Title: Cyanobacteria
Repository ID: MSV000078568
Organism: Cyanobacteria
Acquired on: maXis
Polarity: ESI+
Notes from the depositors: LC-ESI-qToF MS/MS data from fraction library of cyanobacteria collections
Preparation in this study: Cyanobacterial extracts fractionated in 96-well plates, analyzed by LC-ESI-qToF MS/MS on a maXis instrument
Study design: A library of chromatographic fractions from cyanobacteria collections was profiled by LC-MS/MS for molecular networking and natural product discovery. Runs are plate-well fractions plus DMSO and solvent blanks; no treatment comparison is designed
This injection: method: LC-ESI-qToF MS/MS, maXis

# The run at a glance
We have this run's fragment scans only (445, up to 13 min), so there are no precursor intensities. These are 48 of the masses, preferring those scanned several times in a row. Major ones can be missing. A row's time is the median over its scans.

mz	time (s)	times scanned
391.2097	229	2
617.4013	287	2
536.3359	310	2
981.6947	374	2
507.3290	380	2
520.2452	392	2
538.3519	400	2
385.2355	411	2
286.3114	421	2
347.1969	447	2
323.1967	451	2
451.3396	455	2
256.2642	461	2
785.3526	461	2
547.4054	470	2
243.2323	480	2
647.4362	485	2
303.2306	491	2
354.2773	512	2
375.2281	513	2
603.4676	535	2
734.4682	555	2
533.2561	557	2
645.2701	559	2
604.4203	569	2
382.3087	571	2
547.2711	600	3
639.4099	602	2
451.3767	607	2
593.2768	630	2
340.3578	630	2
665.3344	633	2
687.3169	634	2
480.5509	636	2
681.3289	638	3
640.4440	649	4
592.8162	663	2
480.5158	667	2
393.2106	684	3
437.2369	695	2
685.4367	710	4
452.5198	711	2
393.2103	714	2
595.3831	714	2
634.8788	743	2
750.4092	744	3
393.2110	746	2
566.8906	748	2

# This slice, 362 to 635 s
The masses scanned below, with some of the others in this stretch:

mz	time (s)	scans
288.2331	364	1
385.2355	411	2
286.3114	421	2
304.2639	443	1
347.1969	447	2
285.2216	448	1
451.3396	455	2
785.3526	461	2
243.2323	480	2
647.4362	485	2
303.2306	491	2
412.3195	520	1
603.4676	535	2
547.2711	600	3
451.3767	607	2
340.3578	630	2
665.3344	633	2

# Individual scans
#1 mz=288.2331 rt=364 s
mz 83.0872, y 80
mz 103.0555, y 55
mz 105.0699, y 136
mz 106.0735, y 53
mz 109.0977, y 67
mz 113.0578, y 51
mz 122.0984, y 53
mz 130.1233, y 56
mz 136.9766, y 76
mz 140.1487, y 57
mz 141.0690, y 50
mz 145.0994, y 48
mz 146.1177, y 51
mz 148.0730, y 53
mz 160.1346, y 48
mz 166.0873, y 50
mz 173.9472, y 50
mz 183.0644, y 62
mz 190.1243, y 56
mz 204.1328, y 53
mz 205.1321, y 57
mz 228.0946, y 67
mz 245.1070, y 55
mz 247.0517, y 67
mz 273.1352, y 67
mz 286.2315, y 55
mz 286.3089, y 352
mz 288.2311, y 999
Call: Tentative composition C19H30NO+. A better scan would help confirm this.

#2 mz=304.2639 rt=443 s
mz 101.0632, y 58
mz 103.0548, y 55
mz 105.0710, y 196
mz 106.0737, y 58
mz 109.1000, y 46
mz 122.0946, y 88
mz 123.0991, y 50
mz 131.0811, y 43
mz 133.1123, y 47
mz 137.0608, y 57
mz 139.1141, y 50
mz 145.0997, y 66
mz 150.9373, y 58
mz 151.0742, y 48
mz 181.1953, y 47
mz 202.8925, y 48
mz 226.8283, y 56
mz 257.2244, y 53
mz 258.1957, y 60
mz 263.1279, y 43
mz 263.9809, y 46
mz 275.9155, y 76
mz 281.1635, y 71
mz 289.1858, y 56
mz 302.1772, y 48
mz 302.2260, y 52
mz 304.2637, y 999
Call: Tentative composition C20H34NO+.

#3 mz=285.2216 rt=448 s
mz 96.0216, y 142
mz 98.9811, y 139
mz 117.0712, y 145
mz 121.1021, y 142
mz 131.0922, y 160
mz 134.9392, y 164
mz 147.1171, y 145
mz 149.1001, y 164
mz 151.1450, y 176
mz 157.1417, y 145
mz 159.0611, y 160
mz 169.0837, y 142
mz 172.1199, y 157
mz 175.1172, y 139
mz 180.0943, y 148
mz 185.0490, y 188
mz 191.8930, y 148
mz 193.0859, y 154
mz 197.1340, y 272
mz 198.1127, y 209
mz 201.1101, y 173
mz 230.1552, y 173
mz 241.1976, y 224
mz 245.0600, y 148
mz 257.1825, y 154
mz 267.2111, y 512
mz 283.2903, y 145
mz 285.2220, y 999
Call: Tentative composition C20H29O+. Some main peaks are unassigned, so the spectrum may be mixed.

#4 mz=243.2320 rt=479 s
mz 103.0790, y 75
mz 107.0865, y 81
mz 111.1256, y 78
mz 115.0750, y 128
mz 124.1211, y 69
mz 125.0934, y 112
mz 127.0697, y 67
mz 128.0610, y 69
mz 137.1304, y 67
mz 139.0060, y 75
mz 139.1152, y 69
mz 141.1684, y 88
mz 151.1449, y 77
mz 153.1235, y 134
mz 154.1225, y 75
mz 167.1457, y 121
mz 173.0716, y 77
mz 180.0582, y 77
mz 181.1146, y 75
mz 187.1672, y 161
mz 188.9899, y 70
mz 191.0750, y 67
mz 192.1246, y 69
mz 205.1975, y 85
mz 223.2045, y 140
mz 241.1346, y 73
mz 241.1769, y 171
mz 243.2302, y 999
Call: Tentative composition C15H31O2+.

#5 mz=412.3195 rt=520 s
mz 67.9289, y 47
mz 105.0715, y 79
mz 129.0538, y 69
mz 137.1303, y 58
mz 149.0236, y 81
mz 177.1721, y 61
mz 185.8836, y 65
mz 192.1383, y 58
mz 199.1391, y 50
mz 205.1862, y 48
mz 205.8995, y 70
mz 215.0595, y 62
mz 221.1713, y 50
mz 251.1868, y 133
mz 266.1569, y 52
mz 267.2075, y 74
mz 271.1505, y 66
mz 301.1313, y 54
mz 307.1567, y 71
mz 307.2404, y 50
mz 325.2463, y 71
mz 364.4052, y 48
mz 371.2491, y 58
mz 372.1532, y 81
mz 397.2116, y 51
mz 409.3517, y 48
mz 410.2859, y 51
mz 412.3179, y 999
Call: Ion formula C25H43NNaO2+; adduct and structure open. Another ion of the same compound would help confirm this.

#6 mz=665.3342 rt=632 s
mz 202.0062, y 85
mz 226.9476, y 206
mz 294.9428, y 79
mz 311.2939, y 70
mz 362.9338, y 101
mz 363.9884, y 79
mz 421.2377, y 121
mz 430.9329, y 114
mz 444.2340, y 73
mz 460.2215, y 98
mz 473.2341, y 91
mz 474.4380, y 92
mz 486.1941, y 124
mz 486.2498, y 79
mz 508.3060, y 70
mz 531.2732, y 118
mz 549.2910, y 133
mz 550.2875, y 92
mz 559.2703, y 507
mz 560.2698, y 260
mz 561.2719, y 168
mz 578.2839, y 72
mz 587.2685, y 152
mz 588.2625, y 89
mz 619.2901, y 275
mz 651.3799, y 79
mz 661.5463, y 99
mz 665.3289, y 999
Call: Likely formula C39H44N4O6 ([M+H]+, ion C39H45N4O6+). A better scan would help confirm this.
Fragment ions:
- 665.3289 C39H45N4O6+ precursor
- 619.2901 C37H39N4O5+ (C2H6O lost)
- 587.2685 C36H35N4O4+
- 560.2698 C32H38N3O6+
- 559.2703 C35H35N4O3+
- 486.2498 C33H32N3O+
- 486.1941 C29H28NO6+

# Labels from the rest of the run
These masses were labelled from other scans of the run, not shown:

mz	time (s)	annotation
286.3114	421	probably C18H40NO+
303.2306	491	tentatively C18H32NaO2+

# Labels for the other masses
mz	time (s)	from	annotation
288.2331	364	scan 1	tentatively C19H30NO+
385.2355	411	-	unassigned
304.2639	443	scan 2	tentatively C20H34NO+
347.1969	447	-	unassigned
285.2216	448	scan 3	tentatively C20H29O+ (the spectrum may be mixed)
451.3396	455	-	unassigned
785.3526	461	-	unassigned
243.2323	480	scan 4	tentatively C15H31O2+
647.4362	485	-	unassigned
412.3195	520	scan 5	probably C25H43NNaO2+
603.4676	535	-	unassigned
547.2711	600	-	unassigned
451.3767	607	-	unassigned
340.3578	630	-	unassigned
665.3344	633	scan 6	probably C39H44N4O6 [M+H]+